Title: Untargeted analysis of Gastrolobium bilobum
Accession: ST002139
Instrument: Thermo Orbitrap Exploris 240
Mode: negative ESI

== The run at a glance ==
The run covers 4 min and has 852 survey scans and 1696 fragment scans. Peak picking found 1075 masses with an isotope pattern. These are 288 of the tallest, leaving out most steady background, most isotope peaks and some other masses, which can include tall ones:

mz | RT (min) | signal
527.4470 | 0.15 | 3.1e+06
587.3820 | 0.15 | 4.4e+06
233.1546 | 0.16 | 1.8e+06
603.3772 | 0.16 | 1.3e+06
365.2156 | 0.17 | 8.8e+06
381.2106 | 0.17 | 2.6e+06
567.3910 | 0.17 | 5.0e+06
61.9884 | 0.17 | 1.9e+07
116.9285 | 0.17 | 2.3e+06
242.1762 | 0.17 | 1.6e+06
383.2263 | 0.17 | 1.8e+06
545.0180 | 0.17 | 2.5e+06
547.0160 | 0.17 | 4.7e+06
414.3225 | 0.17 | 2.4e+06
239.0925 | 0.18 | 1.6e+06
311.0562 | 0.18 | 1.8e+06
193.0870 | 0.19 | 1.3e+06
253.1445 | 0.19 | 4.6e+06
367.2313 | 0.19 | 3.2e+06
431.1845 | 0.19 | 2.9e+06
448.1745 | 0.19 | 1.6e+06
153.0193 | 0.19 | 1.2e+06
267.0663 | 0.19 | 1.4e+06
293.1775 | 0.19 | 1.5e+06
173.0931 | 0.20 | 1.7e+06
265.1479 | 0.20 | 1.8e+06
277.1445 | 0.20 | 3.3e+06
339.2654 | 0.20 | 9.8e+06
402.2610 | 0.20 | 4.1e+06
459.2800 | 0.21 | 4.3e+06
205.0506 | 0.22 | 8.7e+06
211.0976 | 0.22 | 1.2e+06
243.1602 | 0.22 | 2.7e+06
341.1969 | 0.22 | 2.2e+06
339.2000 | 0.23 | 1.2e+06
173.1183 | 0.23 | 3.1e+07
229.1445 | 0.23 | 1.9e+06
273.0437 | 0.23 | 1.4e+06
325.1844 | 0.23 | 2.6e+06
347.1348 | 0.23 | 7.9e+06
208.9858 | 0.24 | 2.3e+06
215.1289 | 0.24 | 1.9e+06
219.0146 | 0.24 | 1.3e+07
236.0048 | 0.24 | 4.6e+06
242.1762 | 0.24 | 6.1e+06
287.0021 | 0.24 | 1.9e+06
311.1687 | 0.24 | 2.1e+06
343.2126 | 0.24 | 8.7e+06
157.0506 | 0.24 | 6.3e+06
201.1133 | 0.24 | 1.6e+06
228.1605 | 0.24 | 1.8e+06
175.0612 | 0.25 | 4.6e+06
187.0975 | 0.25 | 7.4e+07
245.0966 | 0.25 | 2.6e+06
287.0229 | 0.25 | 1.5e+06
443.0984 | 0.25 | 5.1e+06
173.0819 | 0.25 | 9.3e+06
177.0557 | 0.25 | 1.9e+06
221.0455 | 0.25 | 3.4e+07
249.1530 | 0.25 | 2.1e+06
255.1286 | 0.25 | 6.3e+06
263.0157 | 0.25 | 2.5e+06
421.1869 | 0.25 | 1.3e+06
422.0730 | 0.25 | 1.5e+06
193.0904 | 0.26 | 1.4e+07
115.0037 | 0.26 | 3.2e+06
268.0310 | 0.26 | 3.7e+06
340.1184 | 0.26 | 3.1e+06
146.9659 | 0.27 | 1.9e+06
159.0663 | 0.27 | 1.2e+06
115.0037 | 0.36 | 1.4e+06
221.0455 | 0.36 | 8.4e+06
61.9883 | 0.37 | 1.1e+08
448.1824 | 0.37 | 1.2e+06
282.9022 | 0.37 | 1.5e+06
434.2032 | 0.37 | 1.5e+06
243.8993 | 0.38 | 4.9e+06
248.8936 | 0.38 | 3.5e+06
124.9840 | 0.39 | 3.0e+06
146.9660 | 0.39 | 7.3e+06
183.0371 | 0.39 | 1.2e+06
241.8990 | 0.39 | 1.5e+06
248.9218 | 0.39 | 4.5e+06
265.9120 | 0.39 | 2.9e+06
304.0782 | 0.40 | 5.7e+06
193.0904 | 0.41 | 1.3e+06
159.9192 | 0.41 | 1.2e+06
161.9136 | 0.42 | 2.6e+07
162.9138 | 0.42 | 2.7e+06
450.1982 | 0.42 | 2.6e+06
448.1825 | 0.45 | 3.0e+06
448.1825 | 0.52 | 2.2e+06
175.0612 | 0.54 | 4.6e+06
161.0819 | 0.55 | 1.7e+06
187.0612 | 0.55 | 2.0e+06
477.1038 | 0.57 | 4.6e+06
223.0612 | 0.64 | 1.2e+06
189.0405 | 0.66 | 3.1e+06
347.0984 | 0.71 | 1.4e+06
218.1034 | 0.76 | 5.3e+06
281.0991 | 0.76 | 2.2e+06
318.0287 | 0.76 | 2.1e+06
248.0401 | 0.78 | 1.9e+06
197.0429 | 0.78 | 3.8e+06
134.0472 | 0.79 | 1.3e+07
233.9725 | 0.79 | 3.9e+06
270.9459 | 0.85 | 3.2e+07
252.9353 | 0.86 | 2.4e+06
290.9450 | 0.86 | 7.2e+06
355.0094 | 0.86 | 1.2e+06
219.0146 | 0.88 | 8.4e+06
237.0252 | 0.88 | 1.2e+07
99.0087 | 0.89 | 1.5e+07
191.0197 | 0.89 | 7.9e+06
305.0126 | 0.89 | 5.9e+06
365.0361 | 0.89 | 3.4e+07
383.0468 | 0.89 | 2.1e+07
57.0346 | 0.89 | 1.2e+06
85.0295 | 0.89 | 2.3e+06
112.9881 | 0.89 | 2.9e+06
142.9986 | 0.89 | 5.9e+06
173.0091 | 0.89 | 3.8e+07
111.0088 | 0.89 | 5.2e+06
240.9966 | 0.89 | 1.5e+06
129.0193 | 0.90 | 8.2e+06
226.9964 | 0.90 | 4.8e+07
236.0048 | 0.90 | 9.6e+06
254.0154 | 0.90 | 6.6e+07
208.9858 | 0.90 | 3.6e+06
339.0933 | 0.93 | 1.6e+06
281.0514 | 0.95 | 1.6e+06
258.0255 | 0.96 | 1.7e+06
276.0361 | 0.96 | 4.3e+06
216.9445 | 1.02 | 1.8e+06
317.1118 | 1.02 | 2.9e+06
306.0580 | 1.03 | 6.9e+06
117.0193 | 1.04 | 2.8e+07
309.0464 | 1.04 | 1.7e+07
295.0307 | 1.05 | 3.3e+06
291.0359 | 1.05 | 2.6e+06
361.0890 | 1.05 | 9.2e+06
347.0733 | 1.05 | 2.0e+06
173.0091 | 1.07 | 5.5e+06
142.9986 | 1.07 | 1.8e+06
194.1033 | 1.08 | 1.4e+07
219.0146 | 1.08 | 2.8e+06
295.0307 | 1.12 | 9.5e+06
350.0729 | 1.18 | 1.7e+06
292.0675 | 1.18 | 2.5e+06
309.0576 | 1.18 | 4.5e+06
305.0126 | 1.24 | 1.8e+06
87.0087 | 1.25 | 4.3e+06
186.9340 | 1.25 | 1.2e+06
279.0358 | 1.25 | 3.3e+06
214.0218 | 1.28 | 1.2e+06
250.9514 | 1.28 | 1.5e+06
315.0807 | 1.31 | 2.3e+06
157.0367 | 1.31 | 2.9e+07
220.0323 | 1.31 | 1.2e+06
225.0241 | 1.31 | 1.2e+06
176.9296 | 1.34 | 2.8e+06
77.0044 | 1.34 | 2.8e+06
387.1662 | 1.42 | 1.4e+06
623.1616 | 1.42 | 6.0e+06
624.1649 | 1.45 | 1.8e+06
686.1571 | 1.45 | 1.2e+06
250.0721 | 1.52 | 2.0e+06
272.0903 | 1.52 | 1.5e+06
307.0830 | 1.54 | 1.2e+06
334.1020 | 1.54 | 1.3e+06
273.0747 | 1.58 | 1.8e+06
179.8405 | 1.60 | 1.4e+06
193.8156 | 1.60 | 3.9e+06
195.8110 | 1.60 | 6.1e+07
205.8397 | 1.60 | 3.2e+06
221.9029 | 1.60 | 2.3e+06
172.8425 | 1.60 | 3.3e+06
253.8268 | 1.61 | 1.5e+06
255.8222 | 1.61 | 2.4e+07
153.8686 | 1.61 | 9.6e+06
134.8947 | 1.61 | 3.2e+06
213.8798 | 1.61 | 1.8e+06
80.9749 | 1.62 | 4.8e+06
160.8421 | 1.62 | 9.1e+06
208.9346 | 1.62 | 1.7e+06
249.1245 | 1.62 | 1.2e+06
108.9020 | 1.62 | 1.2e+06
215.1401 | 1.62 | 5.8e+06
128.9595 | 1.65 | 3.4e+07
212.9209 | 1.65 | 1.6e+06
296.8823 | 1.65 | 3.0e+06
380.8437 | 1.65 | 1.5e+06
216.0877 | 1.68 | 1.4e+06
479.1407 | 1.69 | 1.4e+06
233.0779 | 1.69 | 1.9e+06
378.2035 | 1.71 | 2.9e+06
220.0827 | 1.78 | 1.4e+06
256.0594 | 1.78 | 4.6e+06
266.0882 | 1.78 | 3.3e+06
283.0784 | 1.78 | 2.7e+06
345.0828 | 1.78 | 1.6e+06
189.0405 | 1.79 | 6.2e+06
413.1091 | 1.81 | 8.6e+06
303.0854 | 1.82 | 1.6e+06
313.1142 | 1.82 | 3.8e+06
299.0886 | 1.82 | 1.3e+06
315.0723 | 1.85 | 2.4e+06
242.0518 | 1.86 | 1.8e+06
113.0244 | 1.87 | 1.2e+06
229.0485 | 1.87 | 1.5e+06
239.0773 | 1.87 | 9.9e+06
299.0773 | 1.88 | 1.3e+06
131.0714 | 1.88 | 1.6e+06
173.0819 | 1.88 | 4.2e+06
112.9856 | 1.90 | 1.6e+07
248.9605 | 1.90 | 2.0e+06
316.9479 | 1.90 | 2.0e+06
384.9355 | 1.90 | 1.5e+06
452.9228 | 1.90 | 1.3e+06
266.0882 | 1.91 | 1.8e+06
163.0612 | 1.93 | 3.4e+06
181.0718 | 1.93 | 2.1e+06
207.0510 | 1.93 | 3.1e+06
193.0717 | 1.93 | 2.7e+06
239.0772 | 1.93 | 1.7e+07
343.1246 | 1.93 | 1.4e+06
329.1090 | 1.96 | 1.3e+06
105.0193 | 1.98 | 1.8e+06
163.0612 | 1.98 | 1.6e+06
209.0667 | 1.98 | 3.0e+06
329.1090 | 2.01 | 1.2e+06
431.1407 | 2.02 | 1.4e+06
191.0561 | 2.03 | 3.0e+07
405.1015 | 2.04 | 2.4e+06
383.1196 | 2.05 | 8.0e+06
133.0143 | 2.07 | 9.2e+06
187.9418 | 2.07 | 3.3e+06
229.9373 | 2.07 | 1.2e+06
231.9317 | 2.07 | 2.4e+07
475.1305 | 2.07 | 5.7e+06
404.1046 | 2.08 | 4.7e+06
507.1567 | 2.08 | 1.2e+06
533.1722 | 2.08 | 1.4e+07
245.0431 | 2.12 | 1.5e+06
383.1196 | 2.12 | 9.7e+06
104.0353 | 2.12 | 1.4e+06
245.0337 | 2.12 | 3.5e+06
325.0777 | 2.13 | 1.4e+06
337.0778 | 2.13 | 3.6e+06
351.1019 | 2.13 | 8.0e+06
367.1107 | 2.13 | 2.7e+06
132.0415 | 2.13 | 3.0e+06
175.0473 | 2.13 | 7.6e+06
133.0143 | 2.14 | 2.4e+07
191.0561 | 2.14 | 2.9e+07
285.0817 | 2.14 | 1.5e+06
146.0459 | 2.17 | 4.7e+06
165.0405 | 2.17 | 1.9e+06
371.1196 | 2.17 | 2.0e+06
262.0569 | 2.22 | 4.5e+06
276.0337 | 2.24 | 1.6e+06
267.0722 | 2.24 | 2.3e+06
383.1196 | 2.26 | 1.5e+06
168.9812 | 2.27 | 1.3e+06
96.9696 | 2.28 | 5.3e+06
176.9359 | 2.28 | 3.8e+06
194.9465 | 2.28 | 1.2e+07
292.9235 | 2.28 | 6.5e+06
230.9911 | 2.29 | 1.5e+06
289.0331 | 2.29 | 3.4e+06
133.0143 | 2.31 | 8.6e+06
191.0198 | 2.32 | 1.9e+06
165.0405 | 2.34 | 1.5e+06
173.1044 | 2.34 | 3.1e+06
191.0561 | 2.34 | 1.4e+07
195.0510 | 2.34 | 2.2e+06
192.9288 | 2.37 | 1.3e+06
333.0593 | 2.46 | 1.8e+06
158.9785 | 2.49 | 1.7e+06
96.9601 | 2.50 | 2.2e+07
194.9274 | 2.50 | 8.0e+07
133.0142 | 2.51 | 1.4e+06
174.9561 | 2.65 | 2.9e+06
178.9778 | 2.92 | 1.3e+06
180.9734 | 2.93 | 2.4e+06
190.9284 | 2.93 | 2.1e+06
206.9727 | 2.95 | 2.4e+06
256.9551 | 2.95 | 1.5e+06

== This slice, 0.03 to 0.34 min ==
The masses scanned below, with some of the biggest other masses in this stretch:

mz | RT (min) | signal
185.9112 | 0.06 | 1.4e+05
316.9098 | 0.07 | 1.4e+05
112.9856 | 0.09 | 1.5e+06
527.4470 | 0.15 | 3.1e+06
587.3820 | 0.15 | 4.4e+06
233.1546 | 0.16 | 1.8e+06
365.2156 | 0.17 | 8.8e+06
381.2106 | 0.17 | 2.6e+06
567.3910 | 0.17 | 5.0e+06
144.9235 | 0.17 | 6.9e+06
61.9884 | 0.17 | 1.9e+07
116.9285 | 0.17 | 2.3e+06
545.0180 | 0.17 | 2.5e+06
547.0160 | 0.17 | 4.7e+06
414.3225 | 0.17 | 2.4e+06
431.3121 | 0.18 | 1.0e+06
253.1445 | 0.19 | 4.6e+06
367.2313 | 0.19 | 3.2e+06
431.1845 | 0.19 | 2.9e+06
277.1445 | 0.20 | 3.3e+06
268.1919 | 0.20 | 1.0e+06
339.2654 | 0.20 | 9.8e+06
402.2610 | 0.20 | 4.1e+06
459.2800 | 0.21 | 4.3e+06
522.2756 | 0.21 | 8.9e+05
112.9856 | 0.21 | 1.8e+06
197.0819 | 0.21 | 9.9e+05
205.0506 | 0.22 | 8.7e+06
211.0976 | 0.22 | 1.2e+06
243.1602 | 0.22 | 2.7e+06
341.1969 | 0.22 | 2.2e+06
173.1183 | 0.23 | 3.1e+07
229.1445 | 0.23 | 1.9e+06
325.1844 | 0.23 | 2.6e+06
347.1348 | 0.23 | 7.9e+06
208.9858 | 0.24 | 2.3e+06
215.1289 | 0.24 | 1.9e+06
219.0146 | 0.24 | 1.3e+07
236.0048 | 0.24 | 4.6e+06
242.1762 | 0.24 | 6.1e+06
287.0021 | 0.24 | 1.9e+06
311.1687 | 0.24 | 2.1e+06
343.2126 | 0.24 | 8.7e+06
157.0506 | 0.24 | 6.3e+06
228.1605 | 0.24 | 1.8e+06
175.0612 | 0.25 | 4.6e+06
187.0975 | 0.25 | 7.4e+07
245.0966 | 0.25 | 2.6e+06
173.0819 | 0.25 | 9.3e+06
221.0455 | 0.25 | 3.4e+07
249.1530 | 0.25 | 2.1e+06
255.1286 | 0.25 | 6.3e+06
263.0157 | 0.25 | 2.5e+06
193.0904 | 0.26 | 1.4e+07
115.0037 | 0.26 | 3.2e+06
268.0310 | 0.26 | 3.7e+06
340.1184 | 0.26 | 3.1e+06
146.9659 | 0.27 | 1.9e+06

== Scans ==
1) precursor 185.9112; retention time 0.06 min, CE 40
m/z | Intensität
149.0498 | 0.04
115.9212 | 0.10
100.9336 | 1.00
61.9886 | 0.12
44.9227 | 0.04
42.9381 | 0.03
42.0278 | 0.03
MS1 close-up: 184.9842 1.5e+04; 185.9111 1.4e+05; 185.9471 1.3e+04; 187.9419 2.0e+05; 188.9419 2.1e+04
Reads as inorganic or metal-containing ion.

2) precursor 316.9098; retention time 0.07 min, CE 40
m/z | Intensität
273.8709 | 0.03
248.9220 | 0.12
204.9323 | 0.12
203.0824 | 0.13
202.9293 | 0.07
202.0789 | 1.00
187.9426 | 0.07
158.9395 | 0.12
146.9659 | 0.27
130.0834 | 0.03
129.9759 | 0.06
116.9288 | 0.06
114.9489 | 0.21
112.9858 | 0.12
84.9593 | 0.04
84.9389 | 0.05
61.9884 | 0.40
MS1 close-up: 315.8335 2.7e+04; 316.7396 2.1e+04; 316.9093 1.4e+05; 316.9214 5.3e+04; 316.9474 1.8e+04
Reads as inorganic or metal-containing ion.

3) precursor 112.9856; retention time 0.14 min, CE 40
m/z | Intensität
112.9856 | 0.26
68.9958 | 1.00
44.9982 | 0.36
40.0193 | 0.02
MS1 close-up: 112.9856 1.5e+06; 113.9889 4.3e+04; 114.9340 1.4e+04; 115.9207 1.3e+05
Mass differences fit CO2 to 68.9958. Likely Trifluoroacetic acid, O=C(O)C(F)(F)F (C2HF3O2, [M-H]-). Class: Carboxylic acids and derivatives.
Possible structures for C2HF3O2 [M-H]- (probability): 0.81 Trifluoroacetic acid, O=C(O)C(F)(F)F | 0.19 none of these

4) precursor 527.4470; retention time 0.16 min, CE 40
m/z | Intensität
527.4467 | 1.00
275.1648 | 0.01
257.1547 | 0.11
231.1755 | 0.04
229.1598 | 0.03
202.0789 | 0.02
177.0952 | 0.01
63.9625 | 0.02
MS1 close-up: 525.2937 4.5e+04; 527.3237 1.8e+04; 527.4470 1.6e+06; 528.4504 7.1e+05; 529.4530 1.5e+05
Fragment formulas: 257.1547 C17H21O2-, 231.1755 C16H23O-. Likely formula C35H60O3 ([M-H]-, ion C35H59O3-).
Possible structures for C35H60O3 [M-H]- (probability): 0.23 CCCCCCCCCCCCCCCCCCOC(=O)C=Cc1cc(C(C)(C)C)c(O)c(C(C)(C)C)c1 | 0.08 CCCCCCCCCCCCCCCCCCOC(=O)C=Cc1cc(C(C)(C)C)cc(C(C)(C)C)c1O | 0.03 octadecyl 2-(3,5-ditert-butyl-2-hydroxyphenyl)prop-2-enoate, C=C(C(=O)OCCCCCCCCCCCCCCCCCC)c1cc(C(C)(C)C)cc(C(C)(C)C)c1O | 0.66 none of these

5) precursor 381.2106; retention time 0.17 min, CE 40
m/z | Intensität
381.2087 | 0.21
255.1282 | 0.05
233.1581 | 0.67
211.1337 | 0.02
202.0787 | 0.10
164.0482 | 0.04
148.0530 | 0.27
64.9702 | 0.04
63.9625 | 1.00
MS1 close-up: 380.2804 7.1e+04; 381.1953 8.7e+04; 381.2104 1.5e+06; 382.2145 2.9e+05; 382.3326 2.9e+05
Best formula C21H34O4S as [M-H]-; not identified further.

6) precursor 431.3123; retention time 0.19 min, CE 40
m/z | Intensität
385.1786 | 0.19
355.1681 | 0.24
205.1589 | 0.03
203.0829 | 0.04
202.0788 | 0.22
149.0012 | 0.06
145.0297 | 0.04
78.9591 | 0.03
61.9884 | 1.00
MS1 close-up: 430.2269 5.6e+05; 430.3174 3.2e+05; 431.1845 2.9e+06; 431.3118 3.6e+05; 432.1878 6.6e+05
Candidate ion formulas, none certain: C22H43N2O6- 0.37. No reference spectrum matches. The spectrum may be mixed.

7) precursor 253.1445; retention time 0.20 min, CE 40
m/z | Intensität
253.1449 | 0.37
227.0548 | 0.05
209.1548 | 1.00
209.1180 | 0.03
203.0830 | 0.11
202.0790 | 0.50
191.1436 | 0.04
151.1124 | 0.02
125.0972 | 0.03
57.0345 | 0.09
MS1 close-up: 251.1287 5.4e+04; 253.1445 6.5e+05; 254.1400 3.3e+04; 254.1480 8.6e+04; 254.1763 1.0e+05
Mass differences fit CO2 to 209.1548. Assigned product ions: 209.1548 C13H21O2-, 191.1436 C13H19O-, 57.0345 C3H5O-. [M-H]- of C14H22O4; best candidate, uncertain: C=C1C(=O)OC(CCCCCCCC)C1C(=O)O.
Possible structures for C14H22O4 [M-H]- (probability): 0.57 C=C1C(=O)OC(CCCCCCCC)C1C(=O)O | 0.43 none of these

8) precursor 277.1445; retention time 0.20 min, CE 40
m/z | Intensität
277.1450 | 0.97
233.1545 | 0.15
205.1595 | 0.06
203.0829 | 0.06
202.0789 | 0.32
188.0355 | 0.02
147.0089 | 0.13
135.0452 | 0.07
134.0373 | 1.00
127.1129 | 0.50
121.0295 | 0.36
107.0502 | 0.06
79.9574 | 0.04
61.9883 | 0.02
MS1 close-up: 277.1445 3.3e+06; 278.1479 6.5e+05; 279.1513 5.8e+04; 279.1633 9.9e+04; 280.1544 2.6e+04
Mass differences fit CO2 to 233.1545. Likely formula C16H22O4 ([M-H]-, ion C16H21O4-). Class: Benzene and substituted derivatives.

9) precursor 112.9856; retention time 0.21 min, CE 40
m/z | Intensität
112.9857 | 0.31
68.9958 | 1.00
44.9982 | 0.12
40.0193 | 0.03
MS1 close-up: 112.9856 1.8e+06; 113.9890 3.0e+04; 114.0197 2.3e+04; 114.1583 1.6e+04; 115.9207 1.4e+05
Mass differences fit CO2 to 68.9958. Likely Trifluoroacetic acid, O=C(O)C(F)(F)F (C2HF3O2, [M-H]-). Class: Carboxylic acids and derivatives.
Possible structures for C2HF3O2 [M-H]- (probability): 0.82 Trifluoroacetic acid, O=C(O)C(F)(F)F | 0.18 none of these

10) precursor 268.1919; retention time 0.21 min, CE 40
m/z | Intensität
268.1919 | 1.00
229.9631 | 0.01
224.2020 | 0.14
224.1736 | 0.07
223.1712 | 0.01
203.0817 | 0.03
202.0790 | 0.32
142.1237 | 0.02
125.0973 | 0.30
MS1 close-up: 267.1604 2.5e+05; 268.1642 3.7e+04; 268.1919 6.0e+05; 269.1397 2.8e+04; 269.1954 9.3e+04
Mass differences fit CO2 to 224.2020. Ion formula probably C15H26NO3-.
Possible structures for C15H27NO3 [M-H]- (probability): 0.09 C=CCCCCNC(=O)CCCCCCCC(=O)O (in silico) | 0.05 13-hydroxyimino-oxacyclohexadecan-2-one, O=C1CCCCCCCCCCC(=NO)CCCO1 | 0.86 none of these

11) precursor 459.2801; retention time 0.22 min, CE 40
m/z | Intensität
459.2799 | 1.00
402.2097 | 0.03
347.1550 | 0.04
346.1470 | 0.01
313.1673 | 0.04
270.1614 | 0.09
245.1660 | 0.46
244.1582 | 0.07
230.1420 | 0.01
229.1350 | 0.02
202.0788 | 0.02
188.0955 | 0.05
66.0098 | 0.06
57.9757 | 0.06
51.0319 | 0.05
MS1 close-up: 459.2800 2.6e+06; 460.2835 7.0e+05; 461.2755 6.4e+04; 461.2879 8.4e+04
Candidate ion formulas, none certain: C25H39N4O2S- 0.43. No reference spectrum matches.

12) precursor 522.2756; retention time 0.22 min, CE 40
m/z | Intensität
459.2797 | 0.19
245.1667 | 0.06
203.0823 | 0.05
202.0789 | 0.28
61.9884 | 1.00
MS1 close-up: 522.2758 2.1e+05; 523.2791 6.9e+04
Candidate ion formulas, none certain: C33H36N3O3- 0.11. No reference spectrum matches.

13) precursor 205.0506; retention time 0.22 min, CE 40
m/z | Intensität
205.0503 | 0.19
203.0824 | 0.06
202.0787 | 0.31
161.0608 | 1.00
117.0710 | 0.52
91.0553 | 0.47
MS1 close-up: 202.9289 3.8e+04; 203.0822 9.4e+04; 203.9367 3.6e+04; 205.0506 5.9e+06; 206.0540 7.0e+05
Assigned product ions: 161.0608 C10H9O2-, 117.0710 C9H9-, 91.0553 C7H7-. Likely formula C11H10O4 ([M-H]-, ion C11H9O4-).

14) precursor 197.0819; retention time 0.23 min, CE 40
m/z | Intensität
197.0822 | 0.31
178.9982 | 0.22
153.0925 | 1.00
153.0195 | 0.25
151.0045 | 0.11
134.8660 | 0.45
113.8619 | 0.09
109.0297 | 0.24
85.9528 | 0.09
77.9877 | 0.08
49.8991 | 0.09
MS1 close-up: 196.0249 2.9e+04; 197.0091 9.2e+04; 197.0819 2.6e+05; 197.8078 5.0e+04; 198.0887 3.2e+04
Mass differences fit CO2 to 153.0925. Likely formula C10H14O4 ([M-H]-, ion C10H13O4-).
Possible structures for C10H14O4 [M-H]- (probability): 0.10 Camphanic acid, CC12CCC(C(=O)O)(OC1=O)C2(C)C | 0.90 none of these

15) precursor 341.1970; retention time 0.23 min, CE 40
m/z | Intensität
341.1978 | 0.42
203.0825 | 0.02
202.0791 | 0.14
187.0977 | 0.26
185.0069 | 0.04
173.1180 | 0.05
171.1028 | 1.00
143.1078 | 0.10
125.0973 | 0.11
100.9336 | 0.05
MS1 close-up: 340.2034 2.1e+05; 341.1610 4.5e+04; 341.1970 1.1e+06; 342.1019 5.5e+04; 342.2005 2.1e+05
Ion formula C18H29O6-; adduct and structure open.

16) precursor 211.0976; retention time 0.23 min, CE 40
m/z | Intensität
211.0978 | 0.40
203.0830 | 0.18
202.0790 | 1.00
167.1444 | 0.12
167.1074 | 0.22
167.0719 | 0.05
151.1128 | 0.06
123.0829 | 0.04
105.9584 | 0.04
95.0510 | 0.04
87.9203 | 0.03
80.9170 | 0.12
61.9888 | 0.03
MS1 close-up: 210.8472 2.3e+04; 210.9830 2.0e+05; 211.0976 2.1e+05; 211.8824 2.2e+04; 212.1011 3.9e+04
Fragments with one fitting formula: 151.1128 C10H15O-. No formula scored well. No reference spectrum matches. The spectrum may be mixed.

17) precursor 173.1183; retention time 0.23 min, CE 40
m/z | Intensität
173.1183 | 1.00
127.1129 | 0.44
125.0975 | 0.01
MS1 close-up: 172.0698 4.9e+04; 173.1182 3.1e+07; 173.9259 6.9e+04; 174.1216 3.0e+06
Ion formula C9H17O3-; adduct and structure open.

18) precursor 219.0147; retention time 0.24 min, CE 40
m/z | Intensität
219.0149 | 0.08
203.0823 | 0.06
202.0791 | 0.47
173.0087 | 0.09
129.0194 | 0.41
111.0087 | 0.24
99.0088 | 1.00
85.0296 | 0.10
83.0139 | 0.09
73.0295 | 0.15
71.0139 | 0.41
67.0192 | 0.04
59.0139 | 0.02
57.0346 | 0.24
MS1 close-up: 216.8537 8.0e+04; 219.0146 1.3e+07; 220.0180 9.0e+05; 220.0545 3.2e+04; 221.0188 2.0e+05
Ion formula C7H7O8-; adduct and structure open.

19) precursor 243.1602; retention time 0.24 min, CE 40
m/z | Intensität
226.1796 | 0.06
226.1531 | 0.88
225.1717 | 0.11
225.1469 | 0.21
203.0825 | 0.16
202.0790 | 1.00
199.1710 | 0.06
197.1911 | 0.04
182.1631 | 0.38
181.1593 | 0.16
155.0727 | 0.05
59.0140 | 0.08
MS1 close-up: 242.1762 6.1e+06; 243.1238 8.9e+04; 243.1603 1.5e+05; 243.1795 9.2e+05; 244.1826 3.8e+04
Fragments: 199.1710 C12H23O2-, 181.1593 C12H21O-, 59.0140 C2H3O2-. Ion formula probably C13H23O4-. The spectrum may be mixed.

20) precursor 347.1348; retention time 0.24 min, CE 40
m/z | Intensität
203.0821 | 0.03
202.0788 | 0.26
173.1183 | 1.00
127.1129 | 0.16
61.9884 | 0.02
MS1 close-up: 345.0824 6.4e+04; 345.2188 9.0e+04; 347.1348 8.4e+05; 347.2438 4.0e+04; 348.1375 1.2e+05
Assigned product ions: 173.1183 C9H17O3-, 127.1129 C8H15O-. Ion formula probably C15H23O9-.

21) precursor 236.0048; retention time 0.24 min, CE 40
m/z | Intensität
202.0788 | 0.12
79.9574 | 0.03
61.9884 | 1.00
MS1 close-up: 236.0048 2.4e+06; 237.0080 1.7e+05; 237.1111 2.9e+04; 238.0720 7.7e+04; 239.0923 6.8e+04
Appears at about the same time as scan 18, and the two masses fit one molecule, C6H6O6, as [M+HCOO]- there and [M+NO3]- here. So this ion is probably C6H6NO9-.

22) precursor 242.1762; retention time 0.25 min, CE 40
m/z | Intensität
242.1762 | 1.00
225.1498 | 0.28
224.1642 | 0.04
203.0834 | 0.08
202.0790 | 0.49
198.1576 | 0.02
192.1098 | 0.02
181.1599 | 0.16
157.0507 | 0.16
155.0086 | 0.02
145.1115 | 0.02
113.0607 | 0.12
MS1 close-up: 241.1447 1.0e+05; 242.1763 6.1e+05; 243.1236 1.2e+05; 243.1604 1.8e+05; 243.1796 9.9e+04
Mass differences fit NH3 to 225.1498. Likely formula C13H25NO3 ([M-H]-, ion C13H24NO3-).

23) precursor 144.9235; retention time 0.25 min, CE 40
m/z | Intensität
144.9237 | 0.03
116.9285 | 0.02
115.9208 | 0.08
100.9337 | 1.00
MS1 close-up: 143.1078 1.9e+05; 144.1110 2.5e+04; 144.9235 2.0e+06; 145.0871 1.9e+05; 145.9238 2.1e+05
Reads as inorganic or metal-containing ion.

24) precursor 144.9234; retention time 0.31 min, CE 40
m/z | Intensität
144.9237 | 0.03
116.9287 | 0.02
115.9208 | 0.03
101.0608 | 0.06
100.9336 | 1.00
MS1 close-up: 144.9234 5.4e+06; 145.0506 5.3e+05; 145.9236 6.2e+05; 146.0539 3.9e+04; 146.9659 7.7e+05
Reads as inorganic or metal-containing ion.

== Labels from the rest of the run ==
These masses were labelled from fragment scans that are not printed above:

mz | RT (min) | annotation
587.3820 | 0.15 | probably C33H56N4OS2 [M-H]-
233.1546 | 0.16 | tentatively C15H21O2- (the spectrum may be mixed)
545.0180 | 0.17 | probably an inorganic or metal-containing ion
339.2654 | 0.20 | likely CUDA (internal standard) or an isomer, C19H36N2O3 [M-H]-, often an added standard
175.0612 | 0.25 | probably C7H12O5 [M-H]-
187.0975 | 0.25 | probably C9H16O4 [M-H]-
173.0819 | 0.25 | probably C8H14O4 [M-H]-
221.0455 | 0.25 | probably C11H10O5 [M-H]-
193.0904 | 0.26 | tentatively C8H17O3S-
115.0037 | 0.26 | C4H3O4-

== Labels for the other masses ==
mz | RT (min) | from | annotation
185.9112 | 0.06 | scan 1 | probably an inorganic or metal-containing ion
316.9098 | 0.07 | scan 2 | probably an inorganic or metal-containing ion
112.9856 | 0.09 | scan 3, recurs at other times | likely Trifluoroacetic acid, C2HF3O2 [M-H]-, usually a lab contaminant (perhaps background, or a peak's tail)
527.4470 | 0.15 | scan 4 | probably C35H60O3 [M-H]-
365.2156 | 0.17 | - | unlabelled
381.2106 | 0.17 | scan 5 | probably C21H34O4S [M-H]-
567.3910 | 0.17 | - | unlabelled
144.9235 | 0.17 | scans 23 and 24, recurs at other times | probably an inorganic or metal-containing ion (perhaps background, or a peak's tail)
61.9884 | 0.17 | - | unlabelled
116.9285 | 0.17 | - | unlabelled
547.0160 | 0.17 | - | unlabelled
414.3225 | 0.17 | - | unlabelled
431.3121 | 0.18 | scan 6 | unlabelled
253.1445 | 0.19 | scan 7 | tentatively C=C1C(=O)OC(CCCCCCCC)C1C(=O)O, C14H22O4 [M-H]-
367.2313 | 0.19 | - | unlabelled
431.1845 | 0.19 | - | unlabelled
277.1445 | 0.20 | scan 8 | probably C16H22O4 [M-H]-
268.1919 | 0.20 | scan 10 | tentatively C15H26NO3-
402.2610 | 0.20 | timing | probably [M+NO3]- of the molecule that gives 339.2654 (likely CUDA (internal standard) or an isomer), often an added standard
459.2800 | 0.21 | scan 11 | unlabelled
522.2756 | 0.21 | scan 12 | unlabelled
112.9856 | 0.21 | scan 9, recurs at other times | likely Trifluoroacetic acid, C2HF3O2 [M-H]-, usually a lab contaminant (perhaps background, or a peak's tail)
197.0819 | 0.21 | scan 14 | probably C10H14O4 [M-H]-
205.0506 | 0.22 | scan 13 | probably C11H10O4 [M-H]-
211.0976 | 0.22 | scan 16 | unlabelled
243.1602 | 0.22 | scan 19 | tentatively C13H23O4- (the spectrum may be mixed)
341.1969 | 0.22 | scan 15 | C18H29O6-
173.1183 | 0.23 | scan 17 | C9H17O3-
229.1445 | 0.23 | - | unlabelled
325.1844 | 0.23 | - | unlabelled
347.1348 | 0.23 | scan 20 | tentatively C15H23O9-
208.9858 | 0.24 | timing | probably [M+Cl]- of the molecule that gives 219.0146 (C6H6O6)
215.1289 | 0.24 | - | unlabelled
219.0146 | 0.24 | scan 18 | C7H7O8-, which with 208.9858, 236.0048 and 287.0021 fits [M+HCOO]- of C6H6O6
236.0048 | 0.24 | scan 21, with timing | probably [M+NO3]- of the molecule that gives 219.0146 (C6H6O6)
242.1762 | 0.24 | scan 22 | probably C13H25NO3 [M-H]-
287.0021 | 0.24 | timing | probably [M+HCOO+HCOONa]- of the molecule that gives 219.0146 (C6H6O6)
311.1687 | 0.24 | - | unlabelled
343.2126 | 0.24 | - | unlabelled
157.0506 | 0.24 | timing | probably [M-H-H2O]- of the molecule that gives 175.0612 (C7H12O5)
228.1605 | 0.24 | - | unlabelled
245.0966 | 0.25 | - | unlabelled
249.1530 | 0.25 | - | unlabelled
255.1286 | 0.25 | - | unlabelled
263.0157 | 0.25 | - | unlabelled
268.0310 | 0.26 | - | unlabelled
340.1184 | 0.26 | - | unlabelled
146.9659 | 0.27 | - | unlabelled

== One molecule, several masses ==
- At 0.20 min, 2 masses probably come from one molecule, likely CUDA (internal standard) or an isomer (C19H36N2O3), often an added standard: 339.2654 [M-H]- and 402.2610 [M+NO3]-.
- At 0.24 min, 4 masses probably come from one molecule, C6H6O6: 219.0146 [M+HCOO]-, 208.9858 [M+Cl]-, 236.0048 [M+NO3]- and 287.0021 [M+HCOO+HCOONa]-.
- At 0.25 min, 2 masses probably come from one molecule, C7H12O5: 175.0612 [M-H]- and 157.0506 [M-H-H2O]-.